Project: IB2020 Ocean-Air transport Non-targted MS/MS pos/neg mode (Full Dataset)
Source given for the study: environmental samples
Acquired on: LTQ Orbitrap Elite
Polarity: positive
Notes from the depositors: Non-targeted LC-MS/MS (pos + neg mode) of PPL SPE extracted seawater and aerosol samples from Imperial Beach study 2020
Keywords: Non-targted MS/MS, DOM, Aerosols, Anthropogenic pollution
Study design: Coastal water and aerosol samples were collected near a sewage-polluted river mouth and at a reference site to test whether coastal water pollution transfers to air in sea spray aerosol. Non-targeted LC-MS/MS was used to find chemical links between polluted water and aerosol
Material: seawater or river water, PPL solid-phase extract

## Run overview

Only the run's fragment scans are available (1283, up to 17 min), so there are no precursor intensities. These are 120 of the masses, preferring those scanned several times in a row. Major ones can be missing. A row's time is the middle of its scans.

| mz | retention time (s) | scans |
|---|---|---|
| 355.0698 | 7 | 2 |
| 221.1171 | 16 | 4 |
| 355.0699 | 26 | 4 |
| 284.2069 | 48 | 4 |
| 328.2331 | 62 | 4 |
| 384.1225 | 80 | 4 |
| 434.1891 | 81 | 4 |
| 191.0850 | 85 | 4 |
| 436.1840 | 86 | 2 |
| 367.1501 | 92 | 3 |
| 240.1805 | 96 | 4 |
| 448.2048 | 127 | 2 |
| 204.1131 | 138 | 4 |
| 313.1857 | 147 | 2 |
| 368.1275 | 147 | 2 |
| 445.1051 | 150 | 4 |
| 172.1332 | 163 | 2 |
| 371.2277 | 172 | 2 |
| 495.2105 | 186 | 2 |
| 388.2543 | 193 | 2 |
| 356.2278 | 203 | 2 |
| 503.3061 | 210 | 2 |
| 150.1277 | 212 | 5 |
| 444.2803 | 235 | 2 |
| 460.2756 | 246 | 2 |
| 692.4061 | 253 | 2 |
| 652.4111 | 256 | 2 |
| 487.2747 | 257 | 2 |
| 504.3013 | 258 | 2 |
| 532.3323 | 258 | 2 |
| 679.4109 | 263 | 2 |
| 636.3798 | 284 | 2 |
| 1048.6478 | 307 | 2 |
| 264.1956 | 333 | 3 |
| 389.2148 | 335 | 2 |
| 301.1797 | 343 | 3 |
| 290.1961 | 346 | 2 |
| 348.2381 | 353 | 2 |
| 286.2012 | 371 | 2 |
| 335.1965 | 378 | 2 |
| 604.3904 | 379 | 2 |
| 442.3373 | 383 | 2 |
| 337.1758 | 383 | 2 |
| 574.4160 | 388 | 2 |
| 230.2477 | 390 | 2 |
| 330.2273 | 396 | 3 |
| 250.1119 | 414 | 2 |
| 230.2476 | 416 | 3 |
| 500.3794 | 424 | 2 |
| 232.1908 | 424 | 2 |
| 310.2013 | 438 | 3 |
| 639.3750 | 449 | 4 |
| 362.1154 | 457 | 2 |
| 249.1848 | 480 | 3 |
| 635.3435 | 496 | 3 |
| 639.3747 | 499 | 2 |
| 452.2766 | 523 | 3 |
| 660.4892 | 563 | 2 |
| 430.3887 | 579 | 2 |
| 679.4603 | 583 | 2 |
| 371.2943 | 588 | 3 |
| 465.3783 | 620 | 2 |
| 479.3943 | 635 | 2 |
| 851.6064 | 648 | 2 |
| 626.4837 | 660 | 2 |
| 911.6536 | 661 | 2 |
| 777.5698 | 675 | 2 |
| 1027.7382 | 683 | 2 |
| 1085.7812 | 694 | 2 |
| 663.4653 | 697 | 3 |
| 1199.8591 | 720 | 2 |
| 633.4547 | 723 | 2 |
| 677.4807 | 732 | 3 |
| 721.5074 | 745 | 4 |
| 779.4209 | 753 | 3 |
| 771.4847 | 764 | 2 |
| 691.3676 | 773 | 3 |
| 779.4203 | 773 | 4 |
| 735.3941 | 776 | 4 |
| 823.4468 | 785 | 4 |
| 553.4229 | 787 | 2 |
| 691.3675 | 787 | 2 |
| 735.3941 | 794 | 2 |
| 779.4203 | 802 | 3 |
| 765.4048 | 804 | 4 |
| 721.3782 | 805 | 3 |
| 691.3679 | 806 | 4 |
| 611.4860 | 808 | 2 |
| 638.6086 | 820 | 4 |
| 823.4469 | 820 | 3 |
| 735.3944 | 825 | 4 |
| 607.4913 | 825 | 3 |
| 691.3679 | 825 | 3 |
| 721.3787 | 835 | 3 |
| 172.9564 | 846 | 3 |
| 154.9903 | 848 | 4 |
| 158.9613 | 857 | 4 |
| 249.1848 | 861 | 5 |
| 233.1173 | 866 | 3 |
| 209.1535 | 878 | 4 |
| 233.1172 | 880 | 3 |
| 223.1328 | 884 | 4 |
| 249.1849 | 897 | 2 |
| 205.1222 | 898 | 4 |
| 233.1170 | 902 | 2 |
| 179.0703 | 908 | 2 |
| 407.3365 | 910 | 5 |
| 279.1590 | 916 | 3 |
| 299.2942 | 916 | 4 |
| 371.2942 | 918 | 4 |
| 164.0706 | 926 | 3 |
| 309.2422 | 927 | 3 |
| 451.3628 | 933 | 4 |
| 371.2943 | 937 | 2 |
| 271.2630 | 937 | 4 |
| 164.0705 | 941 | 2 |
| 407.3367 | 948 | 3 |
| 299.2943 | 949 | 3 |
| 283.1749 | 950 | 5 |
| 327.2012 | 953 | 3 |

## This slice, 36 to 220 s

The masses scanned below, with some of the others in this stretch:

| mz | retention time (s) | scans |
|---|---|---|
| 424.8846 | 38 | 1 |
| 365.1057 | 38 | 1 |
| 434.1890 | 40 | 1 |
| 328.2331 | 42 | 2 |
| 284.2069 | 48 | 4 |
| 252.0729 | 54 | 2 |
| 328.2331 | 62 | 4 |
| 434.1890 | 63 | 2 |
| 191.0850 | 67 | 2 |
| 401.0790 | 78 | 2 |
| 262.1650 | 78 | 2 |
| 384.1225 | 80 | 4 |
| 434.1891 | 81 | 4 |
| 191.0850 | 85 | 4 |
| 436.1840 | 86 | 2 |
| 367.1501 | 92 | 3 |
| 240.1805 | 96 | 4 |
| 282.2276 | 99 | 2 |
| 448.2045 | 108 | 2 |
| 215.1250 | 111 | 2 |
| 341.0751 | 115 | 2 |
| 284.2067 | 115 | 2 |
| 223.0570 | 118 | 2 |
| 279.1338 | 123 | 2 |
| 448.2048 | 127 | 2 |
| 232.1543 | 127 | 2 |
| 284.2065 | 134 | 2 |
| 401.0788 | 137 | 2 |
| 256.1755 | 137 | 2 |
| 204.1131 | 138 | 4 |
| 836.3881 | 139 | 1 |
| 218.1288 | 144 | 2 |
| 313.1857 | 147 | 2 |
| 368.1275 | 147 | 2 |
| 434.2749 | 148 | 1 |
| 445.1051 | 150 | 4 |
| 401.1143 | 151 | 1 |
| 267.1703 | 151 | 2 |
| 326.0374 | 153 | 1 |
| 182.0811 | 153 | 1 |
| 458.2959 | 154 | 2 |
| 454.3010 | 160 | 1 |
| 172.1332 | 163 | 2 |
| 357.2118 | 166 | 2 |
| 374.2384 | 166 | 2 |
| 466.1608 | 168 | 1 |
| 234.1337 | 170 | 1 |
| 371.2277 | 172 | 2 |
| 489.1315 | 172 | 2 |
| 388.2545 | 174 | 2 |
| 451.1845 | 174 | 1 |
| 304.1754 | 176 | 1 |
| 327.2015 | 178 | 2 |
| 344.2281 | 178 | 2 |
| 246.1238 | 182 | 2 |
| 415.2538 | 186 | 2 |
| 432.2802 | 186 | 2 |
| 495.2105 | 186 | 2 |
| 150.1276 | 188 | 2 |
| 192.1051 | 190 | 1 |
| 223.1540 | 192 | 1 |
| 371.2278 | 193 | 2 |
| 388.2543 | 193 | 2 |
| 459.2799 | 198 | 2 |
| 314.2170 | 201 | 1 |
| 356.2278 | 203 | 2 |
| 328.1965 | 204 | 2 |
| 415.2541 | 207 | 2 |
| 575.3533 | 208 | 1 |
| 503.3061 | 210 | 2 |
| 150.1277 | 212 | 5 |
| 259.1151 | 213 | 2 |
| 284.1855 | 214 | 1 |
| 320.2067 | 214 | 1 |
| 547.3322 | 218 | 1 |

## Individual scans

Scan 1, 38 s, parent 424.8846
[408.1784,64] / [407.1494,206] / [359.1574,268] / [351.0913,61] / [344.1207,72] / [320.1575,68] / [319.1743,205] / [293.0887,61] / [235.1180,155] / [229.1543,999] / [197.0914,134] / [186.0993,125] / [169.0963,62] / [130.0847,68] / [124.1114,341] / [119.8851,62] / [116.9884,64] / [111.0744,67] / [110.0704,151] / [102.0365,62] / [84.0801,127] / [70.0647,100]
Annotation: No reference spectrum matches. No confident formula. Low-mass fragments fit 169.0963 C8H13N2O2+, 124.1114 C8H14N+, 110.0704 C5H8N3+, 84.0801 C5H10N+, 70.0647 C4H8N+.

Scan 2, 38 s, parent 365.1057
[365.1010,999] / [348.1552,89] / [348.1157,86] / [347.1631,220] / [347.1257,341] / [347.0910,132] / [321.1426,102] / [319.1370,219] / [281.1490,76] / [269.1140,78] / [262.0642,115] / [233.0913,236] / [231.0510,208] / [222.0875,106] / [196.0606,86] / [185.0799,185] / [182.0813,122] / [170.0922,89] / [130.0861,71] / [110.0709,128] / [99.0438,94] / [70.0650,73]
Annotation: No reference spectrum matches. No confident formula. Low-mass fragments fit 130.0861 C6H12NO2+, 110.0709 C5H8N3+, 99.0438 C5H7O2+, 70.0650 C4H8N+.

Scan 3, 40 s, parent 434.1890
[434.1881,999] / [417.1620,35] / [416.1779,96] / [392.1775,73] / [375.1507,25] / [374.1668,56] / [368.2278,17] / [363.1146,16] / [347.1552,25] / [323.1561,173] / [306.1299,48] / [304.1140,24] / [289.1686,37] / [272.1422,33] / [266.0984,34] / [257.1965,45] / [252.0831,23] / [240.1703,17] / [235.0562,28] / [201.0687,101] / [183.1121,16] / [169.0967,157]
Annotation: Likely formula C17H31N5O4S2 ([M+H]+, ion C17H32N5O4S2+). This scan alone may not settle the call. Confidence 0.81.
Assigned peaks: 434.1881: precursor; 416.1779: C17H30N5O3S2+ loss of H2O; 392.1775: C15H30N5O3S2+ loss of C2H2O; 375.1507: C15H27N4O3S2+ loss of C2H5NO; 374.1668: C15H28N5O2S2+ loss of C2H4O2; 368.2278: C17H30N5O4+ loss of H2S2; 363.1146: C13H23N4O4S2+ loss of C4H9N; 347.1552: C14H27N4O2S2+ loss of C3H5NO2; 323.1561: C12H27N4O2S2+; 306.1299: C12H24N3O2S2+; 304.1140: C12H22N3O2S2+; 289.1686: C12H25N4O2S+; 272.1422: C12H22N3O2S+; 266.0984: C9H20N3O2S2+; 257.1965: C12H25N4O2+; 240.1703: C12H22N3O2+; 183.1121: C9H15N2O2+; 169.0967: C8H13N2O2+

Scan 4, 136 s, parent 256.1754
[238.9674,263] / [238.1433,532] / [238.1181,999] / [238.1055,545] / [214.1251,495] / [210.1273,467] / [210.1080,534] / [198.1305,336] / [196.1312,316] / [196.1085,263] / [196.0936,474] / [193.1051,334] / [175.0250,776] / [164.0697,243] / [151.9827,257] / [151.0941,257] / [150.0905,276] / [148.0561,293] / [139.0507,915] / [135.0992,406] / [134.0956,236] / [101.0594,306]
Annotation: Tentative composition C10H26NO6+. Another ion of the same compound would help confirm this.

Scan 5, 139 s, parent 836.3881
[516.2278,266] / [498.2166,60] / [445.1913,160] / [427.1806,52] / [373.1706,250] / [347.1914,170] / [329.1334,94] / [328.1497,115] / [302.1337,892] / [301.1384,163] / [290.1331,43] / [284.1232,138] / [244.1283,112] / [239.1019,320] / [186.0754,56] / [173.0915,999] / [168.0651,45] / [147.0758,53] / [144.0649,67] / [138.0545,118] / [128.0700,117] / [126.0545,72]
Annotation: Likely formula C34H57N7O17 ([M+H]+, ion C34H58N7O17+). Confidence 0.78. Class: Carboxylic acids and derivatives.
Assigned peaks: 445.1913: C18H29N4O9+; 427.1806: C18H27N4O8+; 373.1706: C15H25N4O7+; 347.1914: C14H27N4O6+; 290.1331: C11H20N3O6+; 244.1283: C10H18N3O4+; 186.0754: C8H12NO4+; 173.0915: C7H13N2O3+; 168.0651: C8H10NO3+; 147.0758: C5H11N2O3+; 144.0649: C6H10NO3+; 138.0545: C7H8NO2+; 128.0700: C6H10NO2+; 126.0545: C6H8NO2+

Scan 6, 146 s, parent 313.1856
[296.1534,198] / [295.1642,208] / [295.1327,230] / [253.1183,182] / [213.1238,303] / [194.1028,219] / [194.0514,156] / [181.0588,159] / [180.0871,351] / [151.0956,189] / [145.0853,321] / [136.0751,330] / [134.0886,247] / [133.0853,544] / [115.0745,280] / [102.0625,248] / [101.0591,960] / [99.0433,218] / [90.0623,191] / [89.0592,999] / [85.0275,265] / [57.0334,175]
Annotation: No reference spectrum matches. No confident formula. Low-mass fragments fit 151.0956 C6H15O4+, 136.0751 C8H10NO+, 133.0853 C6H13O3+, 101.0591 C5H9O2+, 99.0433 C5H7O2+, 89.0592 C4H9O2+, 85.0275 C4H5O2+, 57.0334 C3H5O+.

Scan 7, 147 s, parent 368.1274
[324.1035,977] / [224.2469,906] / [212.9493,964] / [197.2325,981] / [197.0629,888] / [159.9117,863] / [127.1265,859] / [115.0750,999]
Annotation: The ion is C16H22N3O5S+. This scan alone may not settle the call.

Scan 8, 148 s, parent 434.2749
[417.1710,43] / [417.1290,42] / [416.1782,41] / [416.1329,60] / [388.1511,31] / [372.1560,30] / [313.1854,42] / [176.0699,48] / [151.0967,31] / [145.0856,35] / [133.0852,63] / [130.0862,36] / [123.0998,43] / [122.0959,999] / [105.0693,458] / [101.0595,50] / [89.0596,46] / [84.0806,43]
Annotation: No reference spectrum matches. Ranked ion formulas (unconfirmed): C21H40NO8+ 0.67. Assuming C21H40NO8+: peaks explained: 176.0699 C10H10NO2+, 133.0852 C6H13O3+, 105.0693 C8H9+, 101.0595 C5H9O2+, 89.0596 C4H9O2+.

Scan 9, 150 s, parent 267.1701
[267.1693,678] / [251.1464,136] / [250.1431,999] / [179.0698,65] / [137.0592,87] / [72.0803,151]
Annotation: Likely COc1cc(CCC(=O)NCCCCN)ccc1O (C14H22N2O3, [M+H]+). Confidence 0.74. Class: Phenols.
Assigned peaks: 267.1693: precursor; 250.1431: C14H20NO3+ loss of NH3; 179.0698: C10H11O3+ (piece *C(=O)CCc1ccc(O)c(OC)c1); 137.0592: C8H9O2+ (piece *Cc1ccc(O)c(OC)c1); 72.0803: C4H10N+ (piece *CCCCN)
Possible structures for C14H22N2O3 [M+H]+ (probability): COc1cc(CCC(=O)NCCCCN)ccc1O 0.74; not listed 0.26

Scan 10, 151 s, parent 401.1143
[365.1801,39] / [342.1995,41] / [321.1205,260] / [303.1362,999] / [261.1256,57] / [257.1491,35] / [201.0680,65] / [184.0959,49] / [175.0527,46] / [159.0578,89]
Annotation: [M+H]+ of C13H25N2O8PS; best candidate, uncertain: S-acetylphosphopantotheine, CC(=O)SCCNC(=O)CCNC(=O)C(O)C(C)(C)COP(=O)(O)O. Confidence 0.64. Class: Carboxylic acids and derivatives.
Assigned peaks: 321.1205: C12H22N2O6P+ loss of CH4O2S; 303.1362: C13H23N2O4S+ loss of H3PO4; 261.1256: C11H21N2O3S+; 201.0680: C8H13N2O2S+; 184.0959: C9H14NO3+; 175.0527: C6H11N2O2S+; 159.0578: C6H11N2OS+
Possible structures for C13H25N2O8PS [M+H]+ (probability): S-acetylphosphopantotheine, CC(=O)SCCNC(=O)CCNC(=O)C(O)C(C)(C)COP(=O)(O)O 0.64; not listed 0.36

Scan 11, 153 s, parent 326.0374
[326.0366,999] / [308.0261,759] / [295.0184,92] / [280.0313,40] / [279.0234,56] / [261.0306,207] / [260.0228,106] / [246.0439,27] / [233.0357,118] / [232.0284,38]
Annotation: Likely Urothion, CSc1c(C(O)CO)sc2nc3nc(N)[nH]c(=O)c3nc12 (C11H11N5O3S2, [M+H]+). Confidence 0.77. Class: Pteridines and derivatives.
Assigned peaks: 326.0366: precursor; 308.0261: C11H10N5O2S2+ loss of H2O; 295.0184: C10H9N5O2S2+•; 280.0313: C10H10N5OS2+ loss of CH2O2; 261.0306: C10H7N5O2S+•; 260.0228: C10H6N5O2S+; 233.0357: C9H7N5OS+•; 232.0284: C9H6N5OS+ loss of C2H6O2S
Possible structures for C11H11N5O3S2 [M+H]+ (probability): Urothion, CSc1c(C(O)CO)sc2nc3nc(N)[nH]c(=O)c3nc12 0.77; not listed 0.23

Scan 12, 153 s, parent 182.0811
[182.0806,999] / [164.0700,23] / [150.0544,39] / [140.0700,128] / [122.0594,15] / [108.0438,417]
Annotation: [M+H]+ of C9H11NO3; best candidate, uncertain: N-(4-hydroxy-3-methoxyphenyl)acetamide, COc1cc(NC(C)=O)ccc1O. Confidence 0.53.
Assigned peaks: 182.0806: precursor; 164.0700: C9H10NO2+ loss of H2O; 150.0544: C8H8NO2+ loss of CH4O; 140.0700: C7H10NO2+ loss of C2H2O; 108.0438: C6H6NO+ loss of C3H6O2
Possible structures for C9H11NO3 [M+H]+ (probability): N-(4-hydroxy-3-methoxyphenyl)acetamide, COc1cc(NC(C)=O)ccc1O 0.53; N-(3-hydroxy-4-methoxyphenyl)acetamide, COc1ccc(NC(C)=O)cc1O 0.09; not listed 0.38

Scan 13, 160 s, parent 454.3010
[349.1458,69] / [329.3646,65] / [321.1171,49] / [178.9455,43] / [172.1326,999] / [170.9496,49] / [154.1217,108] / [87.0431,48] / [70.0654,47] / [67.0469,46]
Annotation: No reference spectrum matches. Ranked ion formulas (unconfirmed): C21H44NO9+ 0.49. Low-mass fragments fit 172.1326 C9H18NO2+, 154.1217 C9H16NO+.

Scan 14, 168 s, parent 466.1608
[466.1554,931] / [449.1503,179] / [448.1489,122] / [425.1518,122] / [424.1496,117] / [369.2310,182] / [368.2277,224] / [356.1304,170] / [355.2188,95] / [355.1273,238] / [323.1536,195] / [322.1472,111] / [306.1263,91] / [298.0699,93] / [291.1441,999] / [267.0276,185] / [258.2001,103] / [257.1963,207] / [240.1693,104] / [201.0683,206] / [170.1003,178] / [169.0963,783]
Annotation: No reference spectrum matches. No confident formula. Mass differences fit H2O to 448.1489, C2H2O to 424.1496. Low-mass fragments fit 169.0963 C8H13N2O2+.

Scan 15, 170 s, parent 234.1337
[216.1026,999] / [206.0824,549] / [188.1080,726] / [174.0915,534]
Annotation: Tentative composition C10H20NO5+.

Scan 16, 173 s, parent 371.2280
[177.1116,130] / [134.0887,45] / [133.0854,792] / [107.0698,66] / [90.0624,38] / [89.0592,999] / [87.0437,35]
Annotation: [M+H]+ of C16H34O9; best candidate, uncertain: Octaethylene glycol, OCCOCCOCCOCCOCCOCCOCCOCCO. Confidence 0.57. Class: Organooxygen compounds.
Assigned peaks: 177.1116: C8H17O4+; 133.0854: C6H13O3+; 107.0698: C4H11O3+; 89.0592: C4H9O2+
Possible structures for C16H34O9 [M+H]+ (probability): Octaethylene glycol, OCCOCCOCCOCCOCCOCCOCCOCCO 0.57; not listed 0.43

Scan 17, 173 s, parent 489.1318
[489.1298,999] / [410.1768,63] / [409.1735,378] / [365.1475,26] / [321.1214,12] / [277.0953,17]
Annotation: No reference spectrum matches. Ranked ion formulas (unconfirmed): C23H25N2O8S+ 0.08. Mass differences fit SO3 to 409.1735.

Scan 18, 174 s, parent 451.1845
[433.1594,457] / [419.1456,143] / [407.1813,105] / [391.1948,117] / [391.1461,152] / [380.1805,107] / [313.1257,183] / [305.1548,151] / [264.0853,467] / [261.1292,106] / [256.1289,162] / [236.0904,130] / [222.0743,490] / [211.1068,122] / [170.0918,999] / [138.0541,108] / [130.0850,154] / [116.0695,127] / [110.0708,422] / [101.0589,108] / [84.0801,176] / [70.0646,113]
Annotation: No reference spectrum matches. No confident formula. Low-mass fragments fit 170.0918 C7H12N3O2+, 138.0541 C7H8NO2+, 110.0708 C5H8N3+, 101.0589 C5H9O2+, 84.0801 C5H10N+, 70.0646 C4H8N+.

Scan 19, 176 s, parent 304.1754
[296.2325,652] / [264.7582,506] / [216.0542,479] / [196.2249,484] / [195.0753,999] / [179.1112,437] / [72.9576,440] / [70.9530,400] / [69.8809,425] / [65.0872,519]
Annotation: The ion is C14H26NO6+. This scan alone may not settle the call.

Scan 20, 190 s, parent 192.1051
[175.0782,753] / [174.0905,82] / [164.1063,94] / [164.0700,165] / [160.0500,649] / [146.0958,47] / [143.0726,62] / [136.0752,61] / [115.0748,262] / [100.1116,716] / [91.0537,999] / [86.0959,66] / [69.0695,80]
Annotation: Likely formula C8H17NO2S ([M+H]+, ion C8H18NO2S+). Confidence 0.83.
Assigned peaks: 175.0782: C8H15O2S+ loss of NH3; 115.0748: C6H11O2+ loss of C2H7NS; 100.1116: C6H14N+ loss of C2H4O2S; 91.0537: C7H7+; 86.0959: C5H12N+; 69.0695: C5H9+

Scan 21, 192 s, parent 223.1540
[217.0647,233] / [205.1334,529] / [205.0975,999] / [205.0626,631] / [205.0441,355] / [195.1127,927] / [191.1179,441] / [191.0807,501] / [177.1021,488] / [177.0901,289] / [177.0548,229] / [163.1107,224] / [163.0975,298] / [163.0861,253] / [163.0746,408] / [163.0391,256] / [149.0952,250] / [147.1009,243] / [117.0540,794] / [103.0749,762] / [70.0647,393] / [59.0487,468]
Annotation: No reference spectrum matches. No confident formula. Low-mass fragments fit 163.1107 C11H15O+, 163.0975 C8H11N4+, 149.0952 C10H13O+, 147.1009 C7H15O3+, 103.0749 C5H11O2+, 70.0647 C4H8N+, 59.0487 C3H7O+.

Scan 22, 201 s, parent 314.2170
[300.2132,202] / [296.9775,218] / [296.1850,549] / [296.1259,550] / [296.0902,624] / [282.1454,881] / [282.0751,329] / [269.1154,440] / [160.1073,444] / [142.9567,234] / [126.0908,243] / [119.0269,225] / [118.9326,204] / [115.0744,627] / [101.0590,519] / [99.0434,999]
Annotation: The ion is C13H32NO7+. This scan alone may not settle the call.

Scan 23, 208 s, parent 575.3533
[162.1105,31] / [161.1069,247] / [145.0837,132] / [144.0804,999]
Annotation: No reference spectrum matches. No confident formula. Low-mass fragments fit 161.1069 C10H13N2+, 144.0804 C10H10N+.

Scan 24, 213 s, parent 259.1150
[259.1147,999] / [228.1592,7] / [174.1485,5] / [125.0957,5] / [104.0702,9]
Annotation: The ion is C10H20NaO6+. Another ion of the same compound would help confirm this.

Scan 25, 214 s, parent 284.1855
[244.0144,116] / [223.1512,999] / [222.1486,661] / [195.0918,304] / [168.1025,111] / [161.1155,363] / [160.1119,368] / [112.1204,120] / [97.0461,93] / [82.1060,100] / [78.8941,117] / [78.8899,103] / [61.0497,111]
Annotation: Tentative composition C15H26NO4+. Another ion of the same compound would help confirm this.

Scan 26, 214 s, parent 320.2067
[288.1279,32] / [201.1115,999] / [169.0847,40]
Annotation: Tentative composition C15H30NO6+. Another ion of the same compound would help confirm this. Confidence 0.71.
Assigned peaks: 201.1115: C10H17O4+

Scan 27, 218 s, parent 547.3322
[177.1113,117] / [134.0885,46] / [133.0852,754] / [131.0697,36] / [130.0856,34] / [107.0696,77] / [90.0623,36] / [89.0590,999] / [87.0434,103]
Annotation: Likely dodecaethylene glycol, OCCOCCOCCOCCOCCOCCOCCOCCOCCOCCOCCOCCO (C24H50O13, [M+H]+). Confidence 0.84.
Assigned peaks: 177.1113: C8H17O4+ (piece *CCOCCOCCOCCO); 133.0852: C6H13O3+ (piece *CCOCCOCCO); 107.0696: C4H11O3+ (piece *OCCOCCO); 89.0590: C4H9O2+ (piece *CCOCCO); 87.0434: C4H7O2+
Possible structures for C24H50O13 [M+H]+ (probability): dodecaethylene glycol, OCCOCCOCCOCCOCCOCCOCCOCCOCCOCCOCCOCCO 0.84; not listed 0.16

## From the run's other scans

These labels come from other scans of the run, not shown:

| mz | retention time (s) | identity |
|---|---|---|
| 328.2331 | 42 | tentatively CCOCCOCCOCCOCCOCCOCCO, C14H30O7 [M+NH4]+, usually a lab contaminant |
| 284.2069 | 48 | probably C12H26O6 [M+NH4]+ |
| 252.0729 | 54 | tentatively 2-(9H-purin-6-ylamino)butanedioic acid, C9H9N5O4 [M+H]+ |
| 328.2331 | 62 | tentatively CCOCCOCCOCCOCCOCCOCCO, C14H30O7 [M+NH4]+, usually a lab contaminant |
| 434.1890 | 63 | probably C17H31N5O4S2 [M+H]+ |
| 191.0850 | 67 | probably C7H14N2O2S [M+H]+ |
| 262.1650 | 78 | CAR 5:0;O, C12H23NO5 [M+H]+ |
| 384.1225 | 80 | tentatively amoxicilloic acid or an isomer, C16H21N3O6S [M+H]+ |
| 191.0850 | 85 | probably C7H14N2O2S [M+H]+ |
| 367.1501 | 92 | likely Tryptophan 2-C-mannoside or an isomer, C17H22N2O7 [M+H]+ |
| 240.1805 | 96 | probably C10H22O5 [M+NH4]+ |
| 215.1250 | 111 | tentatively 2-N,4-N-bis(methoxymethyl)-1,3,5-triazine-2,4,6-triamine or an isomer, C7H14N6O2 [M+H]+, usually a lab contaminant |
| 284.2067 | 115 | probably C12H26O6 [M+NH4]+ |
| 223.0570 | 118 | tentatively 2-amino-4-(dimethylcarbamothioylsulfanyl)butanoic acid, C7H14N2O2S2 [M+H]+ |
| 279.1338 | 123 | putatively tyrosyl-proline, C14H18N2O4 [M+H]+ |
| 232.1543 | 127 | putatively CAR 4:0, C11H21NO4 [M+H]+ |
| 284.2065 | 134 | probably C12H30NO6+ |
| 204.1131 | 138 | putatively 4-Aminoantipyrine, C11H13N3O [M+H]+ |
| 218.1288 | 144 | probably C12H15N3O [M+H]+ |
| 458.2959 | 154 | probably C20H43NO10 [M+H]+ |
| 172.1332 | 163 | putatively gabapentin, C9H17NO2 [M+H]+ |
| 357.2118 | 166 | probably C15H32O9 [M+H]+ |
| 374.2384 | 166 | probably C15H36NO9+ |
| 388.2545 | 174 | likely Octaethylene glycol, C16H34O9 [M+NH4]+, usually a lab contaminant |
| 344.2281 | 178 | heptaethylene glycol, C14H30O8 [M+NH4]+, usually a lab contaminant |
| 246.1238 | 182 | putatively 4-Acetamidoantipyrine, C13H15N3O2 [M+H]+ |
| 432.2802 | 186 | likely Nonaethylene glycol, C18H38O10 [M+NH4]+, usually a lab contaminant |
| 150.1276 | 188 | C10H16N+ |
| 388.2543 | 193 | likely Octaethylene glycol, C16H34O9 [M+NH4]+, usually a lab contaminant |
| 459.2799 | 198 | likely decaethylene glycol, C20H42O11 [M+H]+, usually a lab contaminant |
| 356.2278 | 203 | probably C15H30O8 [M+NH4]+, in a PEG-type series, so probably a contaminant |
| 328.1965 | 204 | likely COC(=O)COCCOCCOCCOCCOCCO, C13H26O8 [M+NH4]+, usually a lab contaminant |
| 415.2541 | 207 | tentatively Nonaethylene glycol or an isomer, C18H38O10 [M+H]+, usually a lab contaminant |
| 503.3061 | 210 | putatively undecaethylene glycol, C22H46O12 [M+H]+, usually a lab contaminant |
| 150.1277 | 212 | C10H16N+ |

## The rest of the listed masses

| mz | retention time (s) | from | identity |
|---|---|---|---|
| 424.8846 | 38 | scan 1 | unknown |
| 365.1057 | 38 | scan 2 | unknown |
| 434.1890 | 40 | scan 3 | probably C17H31N5O4S2 [M+H]+ |
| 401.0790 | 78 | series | likely an ethoxylated polymer, in a series 44.026 Da apart in neutral mass |
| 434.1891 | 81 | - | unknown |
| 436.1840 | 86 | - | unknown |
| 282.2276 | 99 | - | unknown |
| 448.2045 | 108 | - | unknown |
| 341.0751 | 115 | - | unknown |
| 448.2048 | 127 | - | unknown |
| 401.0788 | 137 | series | likely an ethoxylated polymer, in a series 44.026 Da apart in neutral mass |
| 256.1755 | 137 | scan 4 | tentatively C10H26NO6+, in a PEG-type series, so probably a contaminant |
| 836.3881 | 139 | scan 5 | probably C34H57N7O17 [M+H]+ |
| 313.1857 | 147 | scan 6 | unknown |
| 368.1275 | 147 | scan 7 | probably C16H22N3O5S+ |
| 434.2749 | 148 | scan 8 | unknown |
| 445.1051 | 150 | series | likely an ethoxylated polymer, in a series 44.026 Da apart in neutral mass |
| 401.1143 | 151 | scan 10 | tentatively S-acetylphosphopantotheine, C13H25N2O8PS [M+H]+ |
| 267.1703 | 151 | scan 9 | likely COc1cc(CCC(=O)NCCCCN)ccc1O, C14H22N2O3 [M+H]+ |
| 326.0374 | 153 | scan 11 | likely Urothion, C11H11N5O3S2 [M+H]+ |
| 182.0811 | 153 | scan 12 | tentatively N-(4-hydroxy-3-methoxyphenyl)acetamide, C9H11NO3 [M+H]+ |
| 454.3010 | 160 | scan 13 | unknown |
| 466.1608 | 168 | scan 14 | unknown |
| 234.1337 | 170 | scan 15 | tentatively C10H20NO5+ |
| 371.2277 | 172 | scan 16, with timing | probably [M+H]+ of the molecule that gives 388.2545 (likely Octaethylene glycol), usually a lab contaminant |
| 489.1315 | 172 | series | likely an ethoxylated polymer, in a series 44.026 Da apart in neutral mass |
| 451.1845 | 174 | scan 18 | unknown |
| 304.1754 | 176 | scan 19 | probably C14H26NO6+ |
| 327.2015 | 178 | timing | probably [M+H]+ of the molecule that gives 344.2281 (heptaethylene glycol), usually a lab contaminant |
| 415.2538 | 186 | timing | probably [M+H]+ of the molecule that gives 432.2802 (likely Nonaethylene glycol), usually a lab contaminant |
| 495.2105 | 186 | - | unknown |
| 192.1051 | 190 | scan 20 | probably C8H17NO2S [M+H]+ |
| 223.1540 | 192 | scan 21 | unknown |
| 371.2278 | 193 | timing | probably [M+H]+ of the molecule that gives 388.2543 (likely Octaethylene glycol), usually a lab contaminant |
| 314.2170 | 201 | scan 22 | probably C13H32NO7+ |
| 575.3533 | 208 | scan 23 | unknown |
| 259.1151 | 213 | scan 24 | probably C10H20NaO6+ |
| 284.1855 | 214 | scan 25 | tentatively C15H26NO4+ |
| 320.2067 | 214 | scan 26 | tentatively C15H30NO6+ |
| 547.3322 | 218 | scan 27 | likely dodecaethylene glycol, C24H50O13 [M+H]+, usually a lab contaminant |

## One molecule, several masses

- At 174 s, 2 masses probably come from one molecule, likely Octaethylene glycol (C16H34O9), usually a lab contaminant: 388.2545 [M+NH4]+ and 371.2277 [M+H]+.
- At 178 s, 2 masses probably come from one molecule, heptaethylene glycol (C14H30O8), usually a lab contaminant: 344.2281 [M+NH4]+ and 327.2015 [M+H]+.
- At 186 s, 2 masses probably come from one molecule, likely Nonaethylene glycol (C18H38O10), usually a lab contaminant: 432.2802 [M+NH4]+ and 415.2538 [M+H]+.
- At 193 s, 2 masses probably come from one molecule, likely Octaethylene glycol (C16H34O9), usually a lab contaminant: 388.2543 [M+NH4]+ and 371.2278 [M+H]+.